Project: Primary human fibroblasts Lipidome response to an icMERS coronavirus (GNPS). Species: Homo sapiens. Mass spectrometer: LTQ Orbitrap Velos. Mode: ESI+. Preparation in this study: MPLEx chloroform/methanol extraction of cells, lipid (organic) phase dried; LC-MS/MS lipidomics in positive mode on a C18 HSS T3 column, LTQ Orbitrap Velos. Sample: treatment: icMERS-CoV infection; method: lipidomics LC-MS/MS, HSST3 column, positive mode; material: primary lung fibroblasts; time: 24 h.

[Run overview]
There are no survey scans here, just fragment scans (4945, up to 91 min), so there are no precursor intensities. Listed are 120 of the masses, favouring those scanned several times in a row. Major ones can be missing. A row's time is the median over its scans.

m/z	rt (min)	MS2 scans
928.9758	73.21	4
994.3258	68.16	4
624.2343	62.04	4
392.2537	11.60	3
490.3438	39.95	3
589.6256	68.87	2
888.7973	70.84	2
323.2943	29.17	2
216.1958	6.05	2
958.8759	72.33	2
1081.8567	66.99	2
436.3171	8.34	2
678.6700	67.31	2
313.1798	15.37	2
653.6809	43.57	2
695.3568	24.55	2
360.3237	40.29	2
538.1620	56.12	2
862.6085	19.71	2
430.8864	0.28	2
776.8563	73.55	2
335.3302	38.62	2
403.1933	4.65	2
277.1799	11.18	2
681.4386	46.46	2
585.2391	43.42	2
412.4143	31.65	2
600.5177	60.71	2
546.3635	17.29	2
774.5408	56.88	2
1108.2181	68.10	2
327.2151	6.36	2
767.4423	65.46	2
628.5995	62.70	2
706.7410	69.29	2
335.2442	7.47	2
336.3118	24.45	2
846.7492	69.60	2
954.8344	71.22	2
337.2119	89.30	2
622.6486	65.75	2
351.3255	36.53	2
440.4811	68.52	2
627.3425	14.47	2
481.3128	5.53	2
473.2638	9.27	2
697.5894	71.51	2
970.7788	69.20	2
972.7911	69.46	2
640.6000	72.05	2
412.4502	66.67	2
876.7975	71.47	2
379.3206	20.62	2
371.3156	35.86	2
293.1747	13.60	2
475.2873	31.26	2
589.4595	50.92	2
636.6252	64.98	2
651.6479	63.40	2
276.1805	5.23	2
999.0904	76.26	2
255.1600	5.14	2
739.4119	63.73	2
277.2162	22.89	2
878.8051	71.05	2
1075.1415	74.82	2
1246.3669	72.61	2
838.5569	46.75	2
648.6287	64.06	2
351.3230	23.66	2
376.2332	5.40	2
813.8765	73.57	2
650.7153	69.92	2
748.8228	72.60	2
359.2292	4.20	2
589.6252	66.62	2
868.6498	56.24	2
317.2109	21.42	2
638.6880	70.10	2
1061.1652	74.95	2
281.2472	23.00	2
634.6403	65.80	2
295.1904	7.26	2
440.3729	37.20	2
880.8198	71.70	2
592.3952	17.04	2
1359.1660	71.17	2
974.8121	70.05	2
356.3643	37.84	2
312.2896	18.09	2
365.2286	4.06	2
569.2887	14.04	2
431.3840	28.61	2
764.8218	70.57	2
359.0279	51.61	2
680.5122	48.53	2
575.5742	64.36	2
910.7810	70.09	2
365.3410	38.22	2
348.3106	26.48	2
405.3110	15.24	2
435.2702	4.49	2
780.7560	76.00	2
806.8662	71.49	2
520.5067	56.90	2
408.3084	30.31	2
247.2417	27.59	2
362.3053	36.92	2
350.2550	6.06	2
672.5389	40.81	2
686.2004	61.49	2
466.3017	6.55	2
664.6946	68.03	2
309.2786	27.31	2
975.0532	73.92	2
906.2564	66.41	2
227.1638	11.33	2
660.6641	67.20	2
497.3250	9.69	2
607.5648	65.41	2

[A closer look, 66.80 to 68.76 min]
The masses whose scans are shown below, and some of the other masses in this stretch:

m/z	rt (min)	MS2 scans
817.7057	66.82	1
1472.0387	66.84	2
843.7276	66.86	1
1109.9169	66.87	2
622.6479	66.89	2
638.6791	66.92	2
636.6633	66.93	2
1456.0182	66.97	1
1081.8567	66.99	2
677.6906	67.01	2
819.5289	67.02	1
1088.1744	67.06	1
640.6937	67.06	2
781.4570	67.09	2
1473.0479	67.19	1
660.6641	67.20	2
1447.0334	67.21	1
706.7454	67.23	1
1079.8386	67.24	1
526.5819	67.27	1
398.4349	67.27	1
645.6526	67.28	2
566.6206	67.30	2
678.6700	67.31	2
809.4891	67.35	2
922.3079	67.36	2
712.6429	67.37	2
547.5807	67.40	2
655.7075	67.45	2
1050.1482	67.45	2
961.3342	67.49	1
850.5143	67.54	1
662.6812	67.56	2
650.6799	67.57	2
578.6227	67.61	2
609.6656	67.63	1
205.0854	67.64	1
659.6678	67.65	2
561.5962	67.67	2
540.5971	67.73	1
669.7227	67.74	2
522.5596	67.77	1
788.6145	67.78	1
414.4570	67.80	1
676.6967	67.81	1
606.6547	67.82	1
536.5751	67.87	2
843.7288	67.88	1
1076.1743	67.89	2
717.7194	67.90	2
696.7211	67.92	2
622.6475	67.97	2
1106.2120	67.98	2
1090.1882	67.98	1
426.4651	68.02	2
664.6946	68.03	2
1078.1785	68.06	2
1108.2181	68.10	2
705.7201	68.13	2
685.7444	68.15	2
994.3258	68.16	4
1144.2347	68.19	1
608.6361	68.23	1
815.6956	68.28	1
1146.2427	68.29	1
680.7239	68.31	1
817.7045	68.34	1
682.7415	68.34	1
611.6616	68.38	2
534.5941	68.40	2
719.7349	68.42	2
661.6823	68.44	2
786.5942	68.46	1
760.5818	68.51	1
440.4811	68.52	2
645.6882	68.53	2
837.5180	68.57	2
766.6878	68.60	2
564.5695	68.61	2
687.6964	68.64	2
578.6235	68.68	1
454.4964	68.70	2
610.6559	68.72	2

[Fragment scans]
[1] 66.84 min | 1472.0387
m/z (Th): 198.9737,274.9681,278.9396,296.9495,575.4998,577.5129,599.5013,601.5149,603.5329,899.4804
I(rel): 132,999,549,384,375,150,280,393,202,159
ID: Not annotated.

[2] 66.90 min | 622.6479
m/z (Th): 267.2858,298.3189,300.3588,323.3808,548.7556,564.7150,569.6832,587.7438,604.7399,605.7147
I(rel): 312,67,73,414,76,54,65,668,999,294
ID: Best ion formula, uncertain: C41H84NO2+. A better scan would help confirm this.

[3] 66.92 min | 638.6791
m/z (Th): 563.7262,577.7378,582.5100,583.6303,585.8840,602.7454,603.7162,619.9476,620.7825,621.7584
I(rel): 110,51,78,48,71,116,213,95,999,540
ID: Best ion formula, uncertain: C42H88NO2+. A better scan would help confirm this.

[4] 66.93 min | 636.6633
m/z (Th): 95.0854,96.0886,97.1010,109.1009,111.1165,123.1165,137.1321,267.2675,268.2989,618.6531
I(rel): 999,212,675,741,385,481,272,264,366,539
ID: Composition C42H86NO2+; not identified further. (p = 0.93).
Peak assignments: 95.0854 C7H11+; 97.1010 C7H13+; 109.1009 C8H13+; 111.1165 C8H15+; 123.1165 C9H15+; 137.1321 C10H17+; 267.2675 C18H35O+; 268.2989 C18H38N+; 618.6531 C42H84NO+ (H2O lost)

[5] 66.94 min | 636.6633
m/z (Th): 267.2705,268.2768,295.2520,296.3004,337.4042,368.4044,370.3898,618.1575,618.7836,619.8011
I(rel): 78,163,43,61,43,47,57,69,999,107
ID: Composition C42H86NO2+; not identified further. A better scan would help confirm this.

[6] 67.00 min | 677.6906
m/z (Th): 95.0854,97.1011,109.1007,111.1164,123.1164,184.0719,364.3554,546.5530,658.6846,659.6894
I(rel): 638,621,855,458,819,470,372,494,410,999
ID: Low-mass fragments fit 123.1164 C9H15+, 111.1164 C8H15+, 109.1007 C8H13+, 97.1011 C7H13+, 95.0854 C7H11+.

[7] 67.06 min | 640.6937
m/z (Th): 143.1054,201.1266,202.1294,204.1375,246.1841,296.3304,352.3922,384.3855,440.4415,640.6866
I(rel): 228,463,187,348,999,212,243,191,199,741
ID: Not annotated.

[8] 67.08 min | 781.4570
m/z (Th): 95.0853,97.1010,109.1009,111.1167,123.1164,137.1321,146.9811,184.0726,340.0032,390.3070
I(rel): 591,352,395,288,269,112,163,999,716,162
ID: Low-mass fragments fit 137.1321 C10H17+, 123.1164 C9H15+, 111.1167 C8H15+, 109.1009 C8H13+, 97.1010 C7H13+, 95.0853 C7H11+.

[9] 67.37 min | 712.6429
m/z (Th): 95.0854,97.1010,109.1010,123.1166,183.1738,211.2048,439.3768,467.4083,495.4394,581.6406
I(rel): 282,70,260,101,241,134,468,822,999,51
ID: Lipid: TG 40:0 (C43H82O6, [M+NH4]+).
Peak assignments: 95.0854 C7H11+; 97.1010 C7H13+; 109.1010 C8H13+; 123.1166 C9H15+; 183.1738 C12H23O+; 211.2048 C14H27O+; 439.3768 C27H51O4+; 467.4083 C29H55O4+; 495.4394 C31H59O4+

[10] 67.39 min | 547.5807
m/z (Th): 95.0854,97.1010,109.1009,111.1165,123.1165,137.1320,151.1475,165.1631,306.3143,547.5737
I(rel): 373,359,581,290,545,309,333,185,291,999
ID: Low-mass fragments fit 137.1320 C10H17+, 123.1165 C9H15+, 111.1165 C8H15+, 109.1009 C8H13+, 97.1010 C7H13+, 95.0854 C7H11+. Candidate ion formulas, none certain: C38H75O+, score 0.33.

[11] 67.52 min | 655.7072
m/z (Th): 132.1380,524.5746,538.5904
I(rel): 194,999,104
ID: Likely inorganic or metal-containing ion. (p = 0.80)

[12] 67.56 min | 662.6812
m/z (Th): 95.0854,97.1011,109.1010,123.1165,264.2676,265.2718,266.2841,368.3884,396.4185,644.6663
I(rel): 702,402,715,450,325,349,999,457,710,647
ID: Composition C44H88NO2+; not identified further. (p = 0.95).
Peak assignments: 95.0854 C7H11+; 97.1011 C7H13+; 109.1010 C8H13+; 123.1165 C9H15+; 264.2676 C18H34N+; 266.2841 C18H36N+; 368.3884 C24H50NO+; 396.4185 C26H54NO+; 644.6663 C44H86NO+ (H2O lost)

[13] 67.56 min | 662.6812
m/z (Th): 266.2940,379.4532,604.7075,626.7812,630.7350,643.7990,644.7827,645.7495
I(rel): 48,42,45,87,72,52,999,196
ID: Composition C44H88NO2+; not identified further. A better scan would help confirm this.

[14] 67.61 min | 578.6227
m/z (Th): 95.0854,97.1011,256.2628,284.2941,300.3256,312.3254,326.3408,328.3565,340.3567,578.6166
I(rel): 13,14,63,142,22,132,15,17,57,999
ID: C39H80NO+; most likely C39H79NO as [M+H]+. No structure assigned. (p = 0.91).
Candidates for C39H79NO [M+H]+, with the chance of each: nonatriacontanamide, CCCCCCCCCCCCCCCCCCCCCCCCCCCCCCCCCCCCCCC(N)=O 0.09; N-octadecylhenicosanamide, CCCCCCCCCCCCCCCCCCCCC(=O)NCCCCCCCCCCCCCCCCCC 0.06; CCCCCCCCCCCCCCCCCCCCCC(=O)NCCCCCCCCCCCCCCCCC (in silico) 0.04; CCCCCCCCCCCCCCCCCCCNC(=O)CCCCCCCCCCCCCCCCCCC (in silico) 0.04; other 0.77
Peak assignments: 95.0854 C7H11+; 97.1011 C7H13+; 256.2628 C16H34NO+; 284.2941 C18H38NO+; 300.3256 C19H42NO+; 312.3254 C20H42NO+; 326.3408 C21H44NO+; 328.3565 C21H46NO+; 340.3567 C22H46NO+; 578.6166 C39H80NO+ precursor

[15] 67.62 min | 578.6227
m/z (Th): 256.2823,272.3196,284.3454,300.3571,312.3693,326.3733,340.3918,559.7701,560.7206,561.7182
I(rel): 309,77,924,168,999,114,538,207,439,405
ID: Best ion formula, uncertain: C39H80NO+. A better scan would help confirm this.

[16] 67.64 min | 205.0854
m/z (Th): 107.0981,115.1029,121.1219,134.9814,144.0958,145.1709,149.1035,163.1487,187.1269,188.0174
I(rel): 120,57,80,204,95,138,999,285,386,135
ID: Composition C12H13O3+; not identified further. A better scan would help confirm this. Much of the strong signal is not assigned to this ion.

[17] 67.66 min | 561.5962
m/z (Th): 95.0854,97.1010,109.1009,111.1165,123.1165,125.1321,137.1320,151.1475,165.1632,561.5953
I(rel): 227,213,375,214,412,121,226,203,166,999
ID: Elutes with scan 14, and together they fit one molecule, C39H79NO, as [M+H]+ there and [M+H-NH3]+ here. The ion is then C39H77O+.
Candidates for C39H76O [M+H]+, with the chance of each: nonatriacont-30-en-2-one, CCCCCCCCC=CCCCCCCCCCCCCCCCCCCCCCCCCCCCC(C)=O 0.35; other 0.65
Peak assignments: 95.0854 C7H11+; 97.1010 C7H13+; 109.1009 C8H13+; 111.1165 C8H15+; 123.1165 C9H15+; 125.1321 C9H17+; 137.1320 C10H17+; 151.1475 C11H19+; 165.1632 C12H21+; 561.5953 C39H77O+ precursor

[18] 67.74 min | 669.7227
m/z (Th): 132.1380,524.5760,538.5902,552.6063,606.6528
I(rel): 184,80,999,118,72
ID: Likely inorganic or metal-containing ion. A better scan would help confirm this. (p = 0.78)

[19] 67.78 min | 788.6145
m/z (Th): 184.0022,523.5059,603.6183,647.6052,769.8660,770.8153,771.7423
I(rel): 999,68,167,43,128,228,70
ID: Best ion formula, uncertain: C44H87NO8P+.

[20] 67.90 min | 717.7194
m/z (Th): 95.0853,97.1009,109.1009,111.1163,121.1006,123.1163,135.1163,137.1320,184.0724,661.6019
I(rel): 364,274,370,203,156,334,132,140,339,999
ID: Low-mass fragments fit 137.1320 C10H17+, 135.1163 C10H15+, 123.1163 C9H15+, 111.1163 C8H15+, 109.1009 C8H13+, 97.1009 C7H13+, 95.0853 C7H11+.

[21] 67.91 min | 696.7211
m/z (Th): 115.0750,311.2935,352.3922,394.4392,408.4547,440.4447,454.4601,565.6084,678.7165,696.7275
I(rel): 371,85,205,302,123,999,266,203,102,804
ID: Candidate ion formulas, none certain: C45H94NO3+, score 0.32.

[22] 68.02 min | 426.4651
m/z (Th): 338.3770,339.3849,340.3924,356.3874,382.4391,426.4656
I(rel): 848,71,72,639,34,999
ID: Composition C28H60NO+; not identified further. (p = 0.98). Class: Organonitrogen compounds.
Peak assignments: 338.3770 C23H48N+ (C5H12O lost); 340.3924 C23H50N+ (C5H10O lost); 356.3874 C23H50NO+ (C5H10 lost); 382.4391 C26H56N+ (C2H4O lost); 426.4656 C28H60NO+ precursor

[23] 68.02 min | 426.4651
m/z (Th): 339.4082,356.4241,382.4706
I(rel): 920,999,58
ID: Composition C28H60NO+; not identified further. A better scan would help confirm this.

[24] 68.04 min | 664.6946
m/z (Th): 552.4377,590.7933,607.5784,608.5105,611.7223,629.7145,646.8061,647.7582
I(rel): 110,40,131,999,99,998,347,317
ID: Best ion formula, uncertain: C44H90NO2+. A better scan would help confirm this. Much of the strong signal is not assigned to this ion.

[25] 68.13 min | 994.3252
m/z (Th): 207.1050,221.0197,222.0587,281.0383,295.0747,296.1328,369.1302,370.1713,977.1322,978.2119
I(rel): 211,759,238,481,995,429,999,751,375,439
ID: Likely siloxane background ion. A better scan would help confirm this. (p = 0.93)

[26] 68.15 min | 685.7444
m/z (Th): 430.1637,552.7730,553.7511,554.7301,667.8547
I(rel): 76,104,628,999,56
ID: Likely inorganic or metal-containing ion. A better scan would help confirm this. (p = 0.74)

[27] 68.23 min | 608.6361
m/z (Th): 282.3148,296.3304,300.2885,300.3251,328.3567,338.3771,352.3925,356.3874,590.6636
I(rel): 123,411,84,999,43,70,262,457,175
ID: Candidate ion formulas, none certain: C40H82NO2+, score 0.29.

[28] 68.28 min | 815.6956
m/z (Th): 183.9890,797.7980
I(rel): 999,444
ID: Best ion formula, uncertain: C47H96N2O6P+. (p = 0.73)

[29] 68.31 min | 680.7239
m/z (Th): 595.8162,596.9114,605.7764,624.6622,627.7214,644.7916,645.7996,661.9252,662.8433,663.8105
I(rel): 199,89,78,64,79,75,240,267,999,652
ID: Likely inorganic or metal-containing ion. (p = 0.80)

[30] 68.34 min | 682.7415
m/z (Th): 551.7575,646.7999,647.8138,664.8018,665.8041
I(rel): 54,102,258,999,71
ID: Likely inorganic or metal-containing ion. A better scan would help confirm this. (p = 0.70)

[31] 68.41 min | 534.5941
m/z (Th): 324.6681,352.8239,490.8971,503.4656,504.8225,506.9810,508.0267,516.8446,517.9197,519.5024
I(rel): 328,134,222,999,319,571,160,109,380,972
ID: Best ion formula, uncertain: C37H76N+. A better scan would help confirm this. Much of the strong signal is not assigned to this ion.

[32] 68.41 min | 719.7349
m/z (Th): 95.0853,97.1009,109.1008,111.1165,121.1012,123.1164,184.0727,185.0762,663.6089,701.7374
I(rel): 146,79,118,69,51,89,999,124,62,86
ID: Low-mass fragments fit 123.1164 C9H15+, 121.1012 C9H13+, 111.1165 C8H15+, 109.1008 C8H13+, 97.1009 C7H13+, 95.0853 C7H11+.

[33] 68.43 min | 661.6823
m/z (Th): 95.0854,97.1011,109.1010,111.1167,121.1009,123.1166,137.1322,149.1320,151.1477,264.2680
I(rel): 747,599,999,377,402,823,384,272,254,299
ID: Candidate ion formulas, none certain: C45H89O2+, score 0.86. Top candidate: [M+H]+ of C45H88O2. Under C45H89O2+: fragments: 151.1477 C11H19+, 149.1320 C11H17+, 137.1322 C10H17+, 123.1166 C9H15+, 121.1009 C9H13+, 111.1167 C8H15+, 109.1010 C8H13+, 97.1011 C7H13+, 95.0854 C7H11+.

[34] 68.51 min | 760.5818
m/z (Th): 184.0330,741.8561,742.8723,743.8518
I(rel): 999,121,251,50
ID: Composition C42H83NO8P+; not identified further. A better scan would help confirm this.

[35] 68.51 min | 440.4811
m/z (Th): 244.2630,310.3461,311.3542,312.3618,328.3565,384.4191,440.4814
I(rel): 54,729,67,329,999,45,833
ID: Composition C29H62NO+; not identified further. (p = 1.00).
Peak assignments: 244.2630 C15H34NO+; 310.3461 C21H44N+; 312.3618 C21H46N+; 328.3565 C21H46NO+; 384.4191 C25H54NO+ (C4H8 lost); 440.4814 C29H62NO+ precursor

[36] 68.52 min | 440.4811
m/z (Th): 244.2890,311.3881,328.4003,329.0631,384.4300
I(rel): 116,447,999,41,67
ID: Composition C29H62NO+; not identified further. A better scan would help confirm this. Much of the strong signal is not assigned to this ion.

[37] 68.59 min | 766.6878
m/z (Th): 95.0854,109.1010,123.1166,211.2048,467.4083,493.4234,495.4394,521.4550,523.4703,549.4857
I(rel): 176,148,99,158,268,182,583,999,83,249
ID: [M+NH4]+ of TG 44:1, C47H88O6 (rule-based lipid annotation). Only the total of carbons and double bonds is known.
Peak assignments: 95.0854 C7H11+; 109.1010 C8H13+; 123.1166 C9H15+; 211.2048 C14H27O+; 467.4083 C29H55O4+; 493.4234 C31H57O4+; 495.4394 C31H59O4+; 521.4550 C33H61O4+; 523.4703 C33H63O4+; 549.4857 C35H65O4+

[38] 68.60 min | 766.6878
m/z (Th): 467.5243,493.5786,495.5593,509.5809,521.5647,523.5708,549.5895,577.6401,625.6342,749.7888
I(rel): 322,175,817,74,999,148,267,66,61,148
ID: Composition C47H92NO6+; not identified further. A better scan would help confirm this.

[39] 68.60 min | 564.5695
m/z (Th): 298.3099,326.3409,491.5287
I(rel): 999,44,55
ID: Composition C37H74NO2+; not identified further. (p = 0.98).
Peak assignments: 298.3099 C19H40NO+; 326.3409 C21H44NO+

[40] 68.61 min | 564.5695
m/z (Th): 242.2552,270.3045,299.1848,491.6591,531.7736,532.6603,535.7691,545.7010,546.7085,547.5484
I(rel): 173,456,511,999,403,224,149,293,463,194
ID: Composition C37H74NO2+; not identified further. A better scan would help confirm this.

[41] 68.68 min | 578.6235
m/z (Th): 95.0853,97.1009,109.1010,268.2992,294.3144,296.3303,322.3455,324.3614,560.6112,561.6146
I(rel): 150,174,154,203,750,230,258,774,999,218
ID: C39H80NO+; most likely C39H79NO as [M+H]+. No structure assigned. A better scan would help confirm this. (p = 0.74).
Peak assignments: 95.0853 C7H11+; 97.1009 C7H13+; 109.1010 C8H13+; 268.2992 C18H38N+; 294.3144 C20H40N+; 296.3303 C20H42N+; 322.3455 C22H44N+; 324.3614 C22H46N+; 560.6112 C39H78N+ (H2O lost)

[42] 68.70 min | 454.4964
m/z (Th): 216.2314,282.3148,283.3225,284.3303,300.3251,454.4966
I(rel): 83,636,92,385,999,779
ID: C30H64NO+; most likely C30H64NO as [M]+. No structure assigned. (p = 0.78).
Peak assignments: 216.2314 C13H30NO+; 282.3148 C19H40N+; 284.3303 C19H42N+; 300.3251 C19H42NO+; 454.4966 C30H64NO+ precursor

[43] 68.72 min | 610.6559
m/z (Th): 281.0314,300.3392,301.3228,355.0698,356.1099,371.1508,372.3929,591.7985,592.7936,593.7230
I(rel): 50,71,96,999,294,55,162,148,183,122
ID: Likely siloxane background ion. A better scan would help confirm this. (p = 0.93)

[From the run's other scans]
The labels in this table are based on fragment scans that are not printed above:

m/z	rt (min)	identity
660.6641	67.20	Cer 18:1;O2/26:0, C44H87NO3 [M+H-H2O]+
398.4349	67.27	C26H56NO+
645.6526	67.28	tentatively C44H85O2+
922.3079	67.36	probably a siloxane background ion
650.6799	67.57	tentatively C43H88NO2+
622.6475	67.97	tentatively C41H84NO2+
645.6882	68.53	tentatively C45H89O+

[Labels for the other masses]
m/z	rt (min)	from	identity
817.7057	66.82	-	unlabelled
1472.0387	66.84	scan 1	unlabelled
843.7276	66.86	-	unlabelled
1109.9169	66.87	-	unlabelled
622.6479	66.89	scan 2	tentatively C41H84NO2+
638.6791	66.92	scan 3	tentatively C42H88NO2+
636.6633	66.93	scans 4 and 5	C42H86NO2+
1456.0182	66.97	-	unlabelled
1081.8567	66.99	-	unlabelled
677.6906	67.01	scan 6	unlabelled
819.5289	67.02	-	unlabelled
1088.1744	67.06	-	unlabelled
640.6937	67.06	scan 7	unlabelled
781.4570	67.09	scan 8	unlabelled
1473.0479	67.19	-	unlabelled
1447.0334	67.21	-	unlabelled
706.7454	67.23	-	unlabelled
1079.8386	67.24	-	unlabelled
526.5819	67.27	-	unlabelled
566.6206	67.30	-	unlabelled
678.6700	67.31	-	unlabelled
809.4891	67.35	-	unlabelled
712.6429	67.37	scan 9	TG 40:0, C43H82O6 [M+NH4]+
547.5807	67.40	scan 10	unlabelled
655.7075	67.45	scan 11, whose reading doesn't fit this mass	unlabelled
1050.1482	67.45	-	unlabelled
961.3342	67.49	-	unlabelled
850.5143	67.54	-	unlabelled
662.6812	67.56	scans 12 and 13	C44H88NO2+
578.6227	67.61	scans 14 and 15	probably C39H79NO [M+H]+
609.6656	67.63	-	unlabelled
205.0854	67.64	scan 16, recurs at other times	probably C12H13O3+ (the spectrum may be mixed) (perhaps background, or a peak's tail)
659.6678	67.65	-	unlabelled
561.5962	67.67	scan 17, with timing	probably [M+H-NH3]+ of the molecule that gives 578.6227 (C39H79NO)
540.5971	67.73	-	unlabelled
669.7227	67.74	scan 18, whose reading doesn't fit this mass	unlabelled
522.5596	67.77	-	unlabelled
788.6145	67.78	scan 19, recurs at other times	tentatively C44H87NO8P+ (perhaps background, or a peak's tail)
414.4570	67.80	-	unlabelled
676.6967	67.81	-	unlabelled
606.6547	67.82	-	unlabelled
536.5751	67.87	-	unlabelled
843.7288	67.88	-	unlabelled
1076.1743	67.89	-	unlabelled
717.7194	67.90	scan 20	unlabelled
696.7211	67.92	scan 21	unlabelled
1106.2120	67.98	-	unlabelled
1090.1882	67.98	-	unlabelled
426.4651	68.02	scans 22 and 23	C28H60NO+
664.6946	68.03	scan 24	tentatively C44H90NO2+ (the spectrum may be mixed)
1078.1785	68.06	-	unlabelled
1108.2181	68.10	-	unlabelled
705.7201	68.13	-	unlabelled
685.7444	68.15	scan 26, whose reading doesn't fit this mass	unlabelled
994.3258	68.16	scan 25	probably a siloxane background ion
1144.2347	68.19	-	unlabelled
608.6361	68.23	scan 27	unlabelled
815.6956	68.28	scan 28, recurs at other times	tentatively C47H96N2O6P+ (perhaps background, or a peak's tail)
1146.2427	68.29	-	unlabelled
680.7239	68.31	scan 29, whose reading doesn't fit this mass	unlabelled
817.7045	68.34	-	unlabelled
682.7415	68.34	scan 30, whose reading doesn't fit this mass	unlabelled
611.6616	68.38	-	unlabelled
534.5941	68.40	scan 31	tentatively C37H76N+ (the spectrum may be mixed)
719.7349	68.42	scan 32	unlabelled
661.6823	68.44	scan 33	unlabelled
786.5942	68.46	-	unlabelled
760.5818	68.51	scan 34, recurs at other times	probably C42H83NO8P+ (perhaps background, or a peak's tail)
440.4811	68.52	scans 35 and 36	C29H62NO+
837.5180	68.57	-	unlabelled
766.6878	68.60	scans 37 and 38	TG 44:1, C47H88O6 [M+NH4]+
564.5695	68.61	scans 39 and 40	C37H74NO2+
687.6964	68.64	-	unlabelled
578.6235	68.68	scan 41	probably C39H79NO [M+H]+
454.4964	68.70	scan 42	probably C30H64NO [M]+
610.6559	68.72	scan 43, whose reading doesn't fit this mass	unlabelled

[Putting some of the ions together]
- At 67.61 min, 2 masses probably come from one molecule, C39H79NO: 578.6227 [M+H]+ and 561.5962 [M+H-NH3]+.